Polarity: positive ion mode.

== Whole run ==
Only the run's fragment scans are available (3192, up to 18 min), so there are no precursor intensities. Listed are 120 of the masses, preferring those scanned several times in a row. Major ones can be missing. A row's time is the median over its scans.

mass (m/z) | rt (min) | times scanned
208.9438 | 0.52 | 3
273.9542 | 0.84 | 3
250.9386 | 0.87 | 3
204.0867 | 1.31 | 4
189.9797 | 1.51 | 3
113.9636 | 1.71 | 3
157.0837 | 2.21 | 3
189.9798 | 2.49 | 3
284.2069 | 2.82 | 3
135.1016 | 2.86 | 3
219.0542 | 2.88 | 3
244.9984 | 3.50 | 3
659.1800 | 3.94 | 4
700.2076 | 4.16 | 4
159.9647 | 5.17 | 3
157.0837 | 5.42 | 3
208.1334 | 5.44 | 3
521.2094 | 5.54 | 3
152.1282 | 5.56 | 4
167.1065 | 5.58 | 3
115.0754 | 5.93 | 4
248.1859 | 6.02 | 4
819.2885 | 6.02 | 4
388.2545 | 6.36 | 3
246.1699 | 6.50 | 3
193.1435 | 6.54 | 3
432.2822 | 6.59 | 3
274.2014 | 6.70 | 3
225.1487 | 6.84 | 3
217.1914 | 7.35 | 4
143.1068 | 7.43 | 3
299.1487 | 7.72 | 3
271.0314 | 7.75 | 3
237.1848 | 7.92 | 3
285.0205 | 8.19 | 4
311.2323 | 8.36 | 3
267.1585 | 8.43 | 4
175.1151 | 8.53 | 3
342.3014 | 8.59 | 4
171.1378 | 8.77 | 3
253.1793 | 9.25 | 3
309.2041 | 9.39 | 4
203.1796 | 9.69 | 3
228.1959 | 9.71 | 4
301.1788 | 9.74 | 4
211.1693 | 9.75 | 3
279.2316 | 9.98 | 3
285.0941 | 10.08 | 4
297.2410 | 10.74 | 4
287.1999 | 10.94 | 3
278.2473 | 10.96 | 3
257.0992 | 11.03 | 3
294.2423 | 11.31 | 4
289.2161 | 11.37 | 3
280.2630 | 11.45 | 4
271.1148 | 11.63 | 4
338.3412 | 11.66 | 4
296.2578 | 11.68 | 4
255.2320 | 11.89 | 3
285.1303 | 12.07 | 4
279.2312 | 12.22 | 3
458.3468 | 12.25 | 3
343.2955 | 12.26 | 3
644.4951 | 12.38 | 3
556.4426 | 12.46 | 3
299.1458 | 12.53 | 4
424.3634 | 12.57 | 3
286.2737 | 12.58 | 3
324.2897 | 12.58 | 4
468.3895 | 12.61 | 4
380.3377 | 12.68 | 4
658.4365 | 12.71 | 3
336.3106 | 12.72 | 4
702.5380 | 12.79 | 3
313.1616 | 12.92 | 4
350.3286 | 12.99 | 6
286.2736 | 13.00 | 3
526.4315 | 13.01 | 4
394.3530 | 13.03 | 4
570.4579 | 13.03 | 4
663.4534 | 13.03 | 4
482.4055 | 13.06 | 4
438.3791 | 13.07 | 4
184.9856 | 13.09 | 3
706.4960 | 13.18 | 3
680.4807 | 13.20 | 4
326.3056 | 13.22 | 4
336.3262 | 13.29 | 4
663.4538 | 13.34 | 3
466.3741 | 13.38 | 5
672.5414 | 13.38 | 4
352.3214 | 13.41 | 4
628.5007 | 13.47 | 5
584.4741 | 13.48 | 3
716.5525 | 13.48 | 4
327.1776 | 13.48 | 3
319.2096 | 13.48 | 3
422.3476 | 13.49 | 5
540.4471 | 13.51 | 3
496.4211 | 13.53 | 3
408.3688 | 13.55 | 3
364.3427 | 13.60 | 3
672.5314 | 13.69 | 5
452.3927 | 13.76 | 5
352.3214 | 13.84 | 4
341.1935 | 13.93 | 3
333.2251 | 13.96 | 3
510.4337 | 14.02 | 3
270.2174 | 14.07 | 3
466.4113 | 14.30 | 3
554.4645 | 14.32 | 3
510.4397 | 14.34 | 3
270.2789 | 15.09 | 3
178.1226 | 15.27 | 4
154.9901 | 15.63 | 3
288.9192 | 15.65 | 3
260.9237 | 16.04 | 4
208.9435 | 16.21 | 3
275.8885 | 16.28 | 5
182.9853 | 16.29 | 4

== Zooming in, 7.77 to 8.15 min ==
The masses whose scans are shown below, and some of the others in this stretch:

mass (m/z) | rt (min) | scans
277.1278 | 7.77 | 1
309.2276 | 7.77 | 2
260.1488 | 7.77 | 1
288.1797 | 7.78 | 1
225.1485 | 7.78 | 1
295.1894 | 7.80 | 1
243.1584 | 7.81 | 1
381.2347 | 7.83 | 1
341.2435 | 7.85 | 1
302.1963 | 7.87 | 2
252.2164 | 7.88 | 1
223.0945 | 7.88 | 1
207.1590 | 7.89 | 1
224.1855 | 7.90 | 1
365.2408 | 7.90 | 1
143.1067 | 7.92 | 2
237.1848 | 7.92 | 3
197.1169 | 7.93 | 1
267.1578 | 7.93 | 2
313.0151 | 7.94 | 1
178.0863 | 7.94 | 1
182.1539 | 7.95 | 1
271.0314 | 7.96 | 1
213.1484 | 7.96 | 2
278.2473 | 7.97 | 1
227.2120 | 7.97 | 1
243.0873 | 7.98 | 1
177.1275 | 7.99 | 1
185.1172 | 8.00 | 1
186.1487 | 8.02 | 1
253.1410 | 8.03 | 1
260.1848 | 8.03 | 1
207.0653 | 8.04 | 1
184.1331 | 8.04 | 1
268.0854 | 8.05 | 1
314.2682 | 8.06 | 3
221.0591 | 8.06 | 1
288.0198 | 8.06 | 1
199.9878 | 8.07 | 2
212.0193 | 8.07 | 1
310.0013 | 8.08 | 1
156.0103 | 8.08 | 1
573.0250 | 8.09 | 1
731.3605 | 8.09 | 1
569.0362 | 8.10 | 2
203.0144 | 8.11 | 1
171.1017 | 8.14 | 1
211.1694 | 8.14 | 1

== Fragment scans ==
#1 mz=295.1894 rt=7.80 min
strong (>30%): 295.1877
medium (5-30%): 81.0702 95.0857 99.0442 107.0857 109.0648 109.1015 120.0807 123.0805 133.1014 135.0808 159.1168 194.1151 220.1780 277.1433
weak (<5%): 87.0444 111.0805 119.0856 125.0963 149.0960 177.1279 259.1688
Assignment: Losses from the precursor: 2 H2O to 259.1688. Small ions: 159.1168 C12H15+, 135.0808 C9H11O+, 133.1014 C10H13+, 125.0963 C8H13O+, 120.0807 C8H10N+, 119.0856 C9H11+, 109.1015 C8H13+, 107.0857 C8H11+, 95.0857 C7H11+, 87.0444 C4H7O2+, 81.0702 C6H9+. Commonly read as 120.0807 (phenylalanine immonium), though other structures fit.

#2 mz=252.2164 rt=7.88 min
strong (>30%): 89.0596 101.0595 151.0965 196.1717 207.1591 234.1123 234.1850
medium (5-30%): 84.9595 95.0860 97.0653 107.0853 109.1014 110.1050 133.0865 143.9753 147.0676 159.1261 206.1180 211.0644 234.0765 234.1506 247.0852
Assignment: The ion is C12H30NO4+. A better scan would help confirm this.

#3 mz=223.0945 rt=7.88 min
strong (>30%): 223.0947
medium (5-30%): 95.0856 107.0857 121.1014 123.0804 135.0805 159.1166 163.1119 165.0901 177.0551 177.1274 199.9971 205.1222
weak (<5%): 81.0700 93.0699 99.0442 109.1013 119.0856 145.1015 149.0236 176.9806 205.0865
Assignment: Best ion formula, uncertain: C10H16NaO4+. Confidence 0.59.
Peak assignments: 223.0947 precursor; 165.0901 C10H13O2+; 135.0805 C9H11O+; 123.0804 C8H11O+ loss of C2H5NaO3; 121.1014 C9H13+ loss of CH3NaO4; 119.0856 C9H11+; 109.1013 C8H13+ loss of C2H3NaO4; 107.0857 C8H11+ loss of C2H5NaO4; 99.0442 C5H7O2+ loss of C5H9NaO2; 95.0856 C7H11+ loss of C3H5NaO4; 93.0699 C7H9+ loss of C3H7NaO4; 81.0700 C6H9+ loss of C4H7NaO4

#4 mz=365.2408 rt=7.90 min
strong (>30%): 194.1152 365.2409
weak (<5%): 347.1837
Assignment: Best ion formula, uncertain: C18H34N2NaO4+. Confidence 0.72.
Peak assignments: 365.2409 precursor; 194.1152 C9H17NNaO2+ loss of C9H17NO2

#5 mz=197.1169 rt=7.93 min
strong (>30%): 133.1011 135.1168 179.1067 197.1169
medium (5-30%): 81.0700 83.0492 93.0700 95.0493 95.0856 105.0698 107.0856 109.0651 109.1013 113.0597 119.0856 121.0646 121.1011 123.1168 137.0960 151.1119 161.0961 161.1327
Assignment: [M+H]+ of C11H16O3, probably Loliolide, CC1(C)CC(O)CC2(C)OC(=O)C=C12. Confidence 0.83. Likely class: Benzofurans.
Peak assignments: 197.1169 precursor; 179.1067 C11H15O2+ loss of H2O; 161.0961 C11H13O+ loss of 2 H2O; 151.1119 C10H15O+ loss of CH2O2; 137.0960 C9H13O+ loss of C2H4O2; 135.1168 C10H15+ loss of CH2O3; 133.1011 C10H13+ loss of CH2O2 + H2O; 123.1168 C9H15+ loss of C2H2O3; 121.1011 C9H13+ loss of C2H4O3; 121.0646 C8H9O+ loss of C3H8O2; 119.0856 C9H11+ loss of C2H6O3; 113.0597 C6H9O2+ loss of C5H8O; 109.1013 C8H13+ loss of C3H4O3; 109.0651 C7H9O+ loss of C4H8O2; 107.0856 C8H11+ loss of C3H6O3; 105.0698 C8H9+ loss of C3H8O3; 95.0856 C7H11+ loss of C4H6O3; 95.0493 C6H7O+ loss of C5H10O2; 93.0700 C7H9+ loss of C4H8O3; 83.0492 C5H7O+ loss of C6H10O2; 81.0700 C6H9+ loss of C5H8O3
Possible structures for C11H16O3 [M+H]+ (probability): Loliolide, CC1(C)CC(O)CC2(C)OC(=O)C=C12 83%; other 17%

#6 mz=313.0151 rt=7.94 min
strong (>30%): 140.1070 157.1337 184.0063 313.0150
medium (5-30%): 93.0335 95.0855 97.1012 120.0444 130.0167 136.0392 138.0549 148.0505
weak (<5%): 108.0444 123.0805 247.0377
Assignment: Best ion formula, uncertain: C11H10ClN4O3S+.

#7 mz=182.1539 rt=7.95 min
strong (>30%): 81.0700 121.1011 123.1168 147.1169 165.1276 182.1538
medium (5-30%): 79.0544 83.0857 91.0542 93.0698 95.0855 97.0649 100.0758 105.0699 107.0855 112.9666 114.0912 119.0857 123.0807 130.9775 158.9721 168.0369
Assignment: The ion is C11H20NO+. Confidence 0.99.
Peak assignments: 182.1538 precursor; 165.1276 C11H17O+ loss of NH3; 147.1169 C11H15+ loss of H2O + NH3; 123.1168 C9H15+ loss of C2H5NO; 123.0807 C8H11O+ loss of C3H9N; 121.1011 C9H13+ loss of C2H7NO; 119.0857 C9H11+; 114.0912 C6H12NO+ loss of C5H8; 107.0855 C8H11+ loss of C3H9NO; 105.0699 C8H9+; 100.0758 C5H10NO+ loss of C6H10; 97.0649 C6H9O+ loss of C5H11N; 95.0855 C7H11+ loss of C4H9NO; 93.0698 C7H9+ loss of C4H11NO; 91.0542 C7H7+; 83.0857 C6H11+ loss of C5H9NO; 81.0700 C6H9+ loss of C5H11NO; 79.0544 C6H7+ loss of C5H13NO

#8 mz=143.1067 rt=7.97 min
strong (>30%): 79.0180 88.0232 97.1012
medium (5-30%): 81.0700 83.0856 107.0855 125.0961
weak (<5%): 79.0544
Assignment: C8H15O2+; most likely C8H14O2 as [M+H]+. No structure assigned. Much of the strong signal is not assigned to this ion.

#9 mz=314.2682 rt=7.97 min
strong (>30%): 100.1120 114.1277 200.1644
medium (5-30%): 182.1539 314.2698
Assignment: The ion is C18H36NO3+. Confidence 1.00.
Peak assignments: 314.2698 precursor; 200.1644 C11H22NO2+ loss of C7H14O; 182.1539 C11H20NO+ loss of C7H16O2; 114.1277 C7H16N+; 100.1120 C6H14N+

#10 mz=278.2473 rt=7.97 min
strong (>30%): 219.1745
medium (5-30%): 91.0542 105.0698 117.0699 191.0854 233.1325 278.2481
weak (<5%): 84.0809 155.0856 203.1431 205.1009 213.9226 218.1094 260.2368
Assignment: The ion is C18H32NO+. Confidence 0.99. Likely class: Benzene and substituted derivatives.
Peak assignments: 278.2481 precursor; 219.1745 C15H23O+ loss of C3H9N; 117.0699 C9H9+; 105.0698 C8H9+ loss of C10H23NO; 91.0542 C7H7+ loss of C11H25NO

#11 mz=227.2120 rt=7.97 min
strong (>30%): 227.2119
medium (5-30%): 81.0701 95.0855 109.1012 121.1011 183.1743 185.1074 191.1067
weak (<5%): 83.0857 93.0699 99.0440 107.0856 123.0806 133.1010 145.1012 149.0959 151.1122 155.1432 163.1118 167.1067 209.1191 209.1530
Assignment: Best ion formula, uncertain: C13H27N2O+. Confidence 0.60.
Peak assignments: 227.2119 precursor; 183.1743 C12H23O+ loss of CH4N2; 155.1432 C10H19O+ loss of C3H8N2; 123.0806 C8H11O+; 121.1011 C9H13+; 109.1012 C8H13+ loss of C5H14N2O; 107.0856 C8H11+; 95.0855 C7H11+ loss of C6H16N2O; 93.0699 C7H9+; 83.0857 C6H11+ loss of C7H16N2O; 81.0701 C6H9+ loss of C7H18N2O

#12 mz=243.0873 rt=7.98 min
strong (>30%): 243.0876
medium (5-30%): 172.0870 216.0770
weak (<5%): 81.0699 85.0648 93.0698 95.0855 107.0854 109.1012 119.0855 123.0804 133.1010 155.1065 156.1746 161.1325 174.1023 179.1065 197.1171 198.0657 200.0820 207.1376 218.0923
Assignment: Likely lumichrome, Cc1cc2nc3[nH]c(=O)[nH]c(=O)c3nc2cc1C or a close isomer (C12H10N4O2, [M+H]+). Confidence 0.87.
Peak assignments: 243.0876 precursor; 216.0770 C11H10N3O2+ loss of HCN; 200.0820 C11H10N3O+ loss of HNCO; 198.0657 C11H8N3O+ loss of CH3NO; 172.0870 C10H10N3+ loss of C2HNO2; 119.0855 C9H11+ loss of C3N4O2

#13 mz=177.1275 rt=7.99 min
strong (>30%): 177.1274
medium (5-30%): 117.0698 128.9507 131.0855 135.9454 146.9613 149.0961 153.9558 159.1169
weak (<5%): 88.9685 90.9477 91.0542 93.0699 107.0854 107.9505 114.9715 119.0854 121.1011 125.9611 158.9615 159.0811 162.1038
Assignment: The ion is C12H17O+.

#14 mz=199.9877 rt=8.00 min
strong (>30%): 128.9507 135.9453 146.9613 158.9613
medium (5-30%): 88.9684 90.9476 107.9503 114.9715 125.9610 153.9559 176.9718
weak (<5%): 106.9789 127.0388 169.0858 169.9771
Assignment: Likely inorganic or metal-containing ion. Confidence 0.80.

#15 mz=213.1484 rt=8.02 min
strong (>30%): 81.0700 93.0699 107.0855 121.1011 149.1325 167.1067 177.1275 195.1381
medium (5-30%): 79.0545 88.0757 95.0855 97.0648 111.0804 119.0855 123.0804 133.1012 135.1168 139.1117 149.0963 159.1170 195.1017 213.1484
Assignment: C12H21O3+; most likely C12H20O3 as [M+H]+. No structure assigned. Confidence 0.82.
Peak assignments: 213.1484 precursor; 195.1381 C12H19O2+ loss of H2O; 177.1275 C12H17O+ loss of 2 H2O; 167.1067 C10H15O2+ loss of C2H6O; 159.1170 C12H15+ loss of 3 H2O; 149.1325 C11H17+ loss of CH2O2 + H2O; 149.0963 C10H13O+; 139.1117 C9H15O+ loss of C3H6O2; 135.1168 C10H15+ loss of C2H6O3; 133.1012 C10H13+; 123.0804 C8H11O+ loss of C4H10O2; 121.1011 C9H13+ loss of C3H8O3; 119.0855 C9H11+; 111.0804 C7H11O+ loss of C5H10O2; 107.0855 C8H11+ loss of C4H10O3; 97.0648 C6H9O+ loss of C6H12O2; 95.0855 C7H11+ loss of C5H10O3; 93.0699 C7H9+ loss of C5H12O3; 81.0700 C6H9+ loss of C6H12O3; 79.0545 C6H7+ loss of C6H14O3

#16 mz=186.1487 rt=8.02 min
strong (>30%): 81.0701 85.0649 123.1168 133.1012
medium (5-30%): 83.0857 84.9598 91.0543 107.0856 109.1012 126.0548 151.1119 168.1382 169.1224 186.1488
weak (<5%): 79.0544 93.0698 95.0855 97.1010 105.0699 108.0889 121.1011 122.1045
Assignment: The ion is C10H20NO2+. May be an in-source fragment. Confidence 1.00.
Peak assignments: 186.1488 precursor; 169.1224 C10H17O2+ loss of NH3; 168.1382 C10H18NO+ loss of H2O; 151.1119 C10H15O+ loss of H2O + NH3; 133.1012 C10H13+ loss of 2 H2O + NH3; 123.1168 C9H15+ loss of CH5NO2; 109.1012 C8H13+ loss of C2H7NO2; 107.0856 C8H11+; 105.0699 C8H9+; 95.0855 C7H11+ loss of C3H9NO2; 93.0698 C7H9+; 91.0543 C7H7+; 85.0649 C5H9O+ loss of C5H11NO; 83.0857 C6H11+ loss of C4H9NO2; 81.0701 C6H9+ loss of C4H11NO2; 79.0544 C6H7+

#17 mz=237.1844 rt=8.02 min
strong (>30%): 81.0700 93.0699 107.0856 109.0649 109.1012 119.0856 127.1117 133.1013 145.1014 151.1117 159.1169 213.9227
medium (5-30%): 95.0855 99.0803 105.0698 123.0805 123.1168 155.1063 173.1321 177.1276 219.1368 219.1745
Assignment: C15H25O2+; most likely C15H24O2 as [M+H]+. No structure assigned. Confidence 0.79.
Peak assignments: 219.1745 C15H23O+ loss of H2O; 177.1276 C12H17O+ loss of C3H8O; 173.1321 C13H17+; 159.1169 C12H15+; 155.1063 C9H15O2+ loss of C6H10; 151.1117 C10H15O+ loss of C5H10O; 133.1013 C10H13+ loss of C5H12O2; 127.1117 C8H15O+ loss of C7H10O; 123.1168 C9H15+ loss of C6H10O2; 123.0805 C8H11O+ loss of C7H14O; 119.0856 C9H11+ loss of C6H14O2; 109.1012 C8H13+ loss of C7H12O2; 109.0649 C7H9O+ loss of C8H16O; 107.0856 C8H11+ loss of C7H14O2; 105.0698 C8H9+ loss of C7H16O2; 99.0803 C6H11O+ loss of C9H14O; 95.0855 C7H11+ loss of C8H14O2; 93.0699 C7H9+ loss of C8H16O2; 81.0700 C6H9+ loss of C9H16O2

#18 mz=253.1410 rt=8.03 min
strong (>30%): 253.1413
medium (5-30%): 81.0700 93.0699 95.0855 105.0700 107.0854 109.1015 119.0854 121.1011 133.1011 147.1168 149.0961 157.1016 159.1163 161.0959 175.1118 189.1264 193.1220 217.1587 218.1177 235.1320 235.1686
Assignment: Best ion formula, uncertain: C12H22NaO4+. Another ion of the same compound would help confirm this. Confidence 0.52.
Peak assignments: 253.1413 precursor; 193.1220 C12H17O2+; 175.1118 C12H15O+; 161.0959 C11H13O+; 159.1163 C12H15+; 157.1016 C12H13+; 149.0961 C10H13O+; 147.1168 C11H15+; 133.1011 C10H13+; 121.1011 C9H13+; 119.0854 C9H11+; 109.1015 C8H13+ loss of C4H9NaO4; 107.0854 C8H11+; 105.0700 C8H9+; 95.0855 C7H11+ loss of C5H11NaO4; 93.0699 C7H9+; 81.0700 C6H9+ loss of C6H13NaO4

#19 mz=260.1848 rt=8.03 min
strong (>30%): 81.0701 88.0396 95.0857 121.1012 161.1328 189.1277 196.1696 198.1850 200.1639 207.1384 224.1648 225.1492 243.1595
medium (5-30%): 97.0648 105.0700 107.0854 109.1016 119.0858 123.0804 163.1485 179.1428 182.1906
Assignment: The ion is C13H26NO4+. Confidence 0.99.
Peak assignments: 243.1595 C13H23O4+ loss of NH3; 225.1492 C13H21O3+ loss of H2O + NH3; 224.1648 C13H22NO2+ loss of 2 H2O; 207.1384 C13H19O2+ loss of 2 H2O + NH3; 200.1639 C11H22NO2+ loss of C2H4O2; 198.1850 C12H24NO+ loss of CH2O3; 196.1696 C12H22NO+ loss of CH2O2 + H2O; 189.1277 C13H17O+; 182.1906 C12H24N+ loss of CH2O4; 179.1428 C12H19O+; 163.1485 C12H19+; 161.1328 C12H17+; 123.0804 C8H11O+; 121.1012 C9H13+; 119.0858 C9H11+; 109.1016 C8H13+ loss of C5H13NO4; 107.0854 C8H11+; 105.0700 C8H9+; 97.0648 C6H9O+ loss of C7H17NO3; 95.0857 C7H11+ loss of C6H15NO4; 88.0396 C3H6NO2+ loss of C10H20O2; 81.0701 C6H9+ loss of C7H17NO4

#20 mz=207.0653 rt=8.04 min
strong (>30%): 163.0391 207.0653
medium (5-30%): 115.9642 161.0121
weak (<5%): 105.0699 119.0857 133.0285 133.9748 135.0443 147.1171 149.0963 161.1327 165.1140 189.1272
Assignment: Ranked ion formulas (unconfirmed): C11H11O4+, score 0.66.

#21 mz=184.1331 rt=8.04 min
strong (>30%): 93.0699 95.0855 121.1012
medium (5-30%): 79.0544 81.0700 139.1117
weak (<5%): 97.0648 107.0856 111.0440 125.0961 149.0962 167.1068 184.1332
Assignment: The ion is C10H18NO2+. Confidence 1.00.
Peak assignments: 184.1332 precursor; 139.1117 C9H15O+ loss of CH3NO; 121.1012 C9H13+ loss of CH5NO2; 107.0856 C8H11+ loss of C2H7NO2; 95.0855 C7H11+ loss of C3H7NO2; 93.0699 C7H9+ loss of C3H9NO2; 81.0700 C6H9+ loss of C4H9NO2; 79.0544 C6H7+ loss of C4H11NO2

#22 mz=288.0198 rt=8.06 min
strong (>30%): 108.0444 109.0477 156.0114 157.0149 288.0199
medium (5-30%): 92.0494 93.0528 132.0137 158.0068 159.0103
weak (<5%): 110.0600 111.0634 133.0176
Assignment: The ion is C10H11ClN3O3S+. Confidence 0.92.
Peak assignments: 288.0199 precursor; 159.0103 C6H7O3S+ loss of C4H4ClN3; 156.0114 C6H6NO2S+ loss of C4H5ClN2O; 108.0444 C6H6NO+ loss of C4H5ClN2O2S; 92.0494 C6H6N+ loss of C4H5ClN2O3S

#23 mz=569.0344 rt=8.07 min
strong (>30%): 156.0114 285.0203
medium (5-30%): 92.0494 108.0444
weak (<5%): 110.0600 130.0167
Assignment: The ion is C20H19Cl2N8O4S2+. Confidence 1.00. Likely class: Benzene and substituted derivatives.
Peak assignments: 108.0444 C6H6NO+; 92.0494 C6H6N+

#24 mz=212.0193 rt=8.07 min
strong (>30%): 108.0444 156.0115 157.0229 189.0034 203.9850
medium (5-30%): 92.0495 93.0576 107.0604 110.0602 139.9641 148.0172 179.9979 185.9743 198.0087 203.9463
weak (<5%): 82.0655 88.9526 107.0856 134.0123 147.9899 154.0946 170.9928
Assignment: Likely iron adduct ion: FeC8H14NS+. Confidence 0.65.

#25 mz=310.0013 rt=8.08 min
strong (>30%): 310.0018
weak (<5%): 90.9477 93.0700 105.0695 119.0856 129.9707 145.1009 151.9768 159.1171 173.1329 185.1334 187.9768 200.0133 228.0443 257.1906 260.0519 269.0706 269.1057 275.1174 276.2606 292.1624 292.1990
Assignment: Best ion formula, uncertain: C10H10ClN3NaO3S+. Another ion of the same compound would help confirm this.

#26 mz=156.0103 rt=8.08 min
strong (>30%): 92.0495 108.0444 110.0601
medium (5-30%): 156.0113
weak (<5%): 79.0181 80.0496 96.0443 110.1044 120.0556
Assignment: Sulfanilic acid, Nc1ccc(S(=O)(=O)O)cc1 or a close isomer (C6H7NO3S, [M+H-H2O]+). Confidence 0.91. Likely class: Benzene and substituted derivatives.
Peak assignments: 156.0113 precursor; 108.0444 C6H6NO+ loss of OS; 92.0495 C6H6N+ loss of O2S
Possible structures for C6H7NO3S [M+H-H2O]+ (probability): Sulfanilic acid, Nc1ccc(S(=O)(=O)O)cc1 48%; other 52%

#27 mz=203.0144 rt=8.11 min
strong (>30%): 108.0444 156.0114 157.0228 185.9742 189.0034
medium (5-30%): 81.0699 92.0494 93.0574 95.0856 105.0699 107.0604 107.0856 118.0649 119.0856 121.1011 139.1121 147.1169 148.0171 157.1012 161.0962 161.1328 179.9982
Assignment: Unassigned.

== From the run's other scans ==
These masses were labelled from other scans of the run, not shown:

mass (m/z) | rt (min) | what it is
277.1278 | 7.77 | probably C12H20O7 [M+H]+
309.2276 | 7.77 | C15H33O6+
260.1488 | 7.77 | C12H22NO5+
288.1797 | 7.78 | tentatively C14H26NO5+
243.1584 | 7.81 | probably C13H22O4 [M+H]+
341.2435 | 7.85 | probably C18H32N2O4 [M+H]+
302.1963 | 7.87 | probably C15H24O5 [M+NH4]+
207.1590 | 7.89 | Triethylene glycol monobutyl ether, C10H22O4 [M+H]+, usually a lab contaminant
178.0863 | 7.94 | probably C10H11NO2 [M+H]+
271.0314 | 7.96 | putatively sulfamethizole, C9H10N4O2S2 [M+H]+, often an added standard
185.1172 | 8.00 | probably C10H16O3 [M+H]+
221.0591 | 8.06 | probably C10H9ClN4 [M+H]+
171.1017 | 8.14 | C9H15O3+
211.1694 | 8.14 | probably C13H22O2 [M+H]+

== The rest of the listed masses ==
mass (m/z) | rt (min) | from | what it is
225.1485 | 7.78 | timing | probably [M+H-H2O]+ of the molecule that gives 243.1584 (C13H22O4)
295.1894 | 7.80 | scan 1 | unlabelled
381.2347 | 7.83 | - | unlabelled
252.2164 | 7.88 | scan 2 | probably C12H30NO4+
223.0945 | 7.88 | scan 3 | tentatively C10H16NaO4+
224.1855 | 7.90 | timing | probably [M+NH4]+ of the molecule that gives 207.1590 (Triethylene glycol monobutyl ether), usually a lab contaminant
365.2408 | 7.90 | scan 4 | tentatively C18H34N2NaO4+
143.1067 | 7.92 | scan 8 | probably C8H14O2 [M+H]+ (the spectrum may be mixed)
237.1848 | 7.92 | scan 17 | probably C15H24O2 [M+H]+
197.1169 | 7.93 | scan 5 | likely Loliolide, C11H16O3 [M+H]+
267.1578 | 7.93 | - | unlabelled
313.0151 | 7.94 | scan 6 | tentatively C11H10ClN4O3S+
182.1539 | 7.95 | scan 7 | C11H20NO+
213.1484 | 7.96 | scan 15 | probably C12H20O3 [M+H]+
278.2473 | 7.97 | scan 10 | C18H32NO+
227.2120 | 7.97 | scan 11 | tentatively C13H27N2O+
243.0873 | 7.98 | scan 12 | likely lumichrome or an isomer, C12H10N4O2 [M+H]+
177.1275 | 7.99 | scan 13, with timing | probably [M+H-2H2O]+ of the molecule that gives 213.1484 (C12H20O3)
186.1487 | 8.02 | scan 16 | C10H20NO2+
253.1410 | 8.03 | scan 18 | tentatively C12H22NaO4+
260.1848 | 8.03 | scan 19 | C13H26NO4+
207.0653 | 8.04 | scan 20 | unlabelled
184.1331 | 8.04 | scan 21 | C10H18NO2+
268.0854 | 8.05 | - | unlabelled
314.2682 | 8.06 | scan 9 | C18H36NO3+
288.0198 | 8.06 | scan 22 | C10H11ClN3O3S+
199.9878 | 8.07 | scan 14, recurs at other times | probably an inorganic or metal-containing ion (perhaps background, or a peak's tail)
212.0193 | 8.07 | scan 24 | probably an iron adduct ion
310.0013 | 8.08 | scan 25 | tentatively C10H10ClN3NaO3S+
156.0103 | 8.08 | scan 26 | Sulfanilic acid or an isomer, C6H7NO3S [M+H-H2O]+, usually a lab contaminant
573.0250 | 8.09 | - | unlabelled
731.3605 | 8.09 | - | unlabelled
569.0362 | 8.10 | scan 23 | C20H19Cl2N8O4S2+
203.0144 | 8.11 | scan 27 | unlabelled

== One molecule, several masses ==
- At 7.81 min, 2 masses probably come from one molecule, C13H22O4: 243.1584 [M+H]+ and 225.1485 [M+H-H2O]+.
- At 7.89 min, 2 masses probably come from one molecule, Triethylene glycol monobutyl ether (C10H22O4), usually a lab contaminant: 207.1590 [M+H]+ and 224.1855 [M+NH4]+.
- At 7.96 min, 2 masses probably come from one molecule, C12H20O3: 213.1484 [M+H]+ and 177.1275 [M+H-2H2O]+.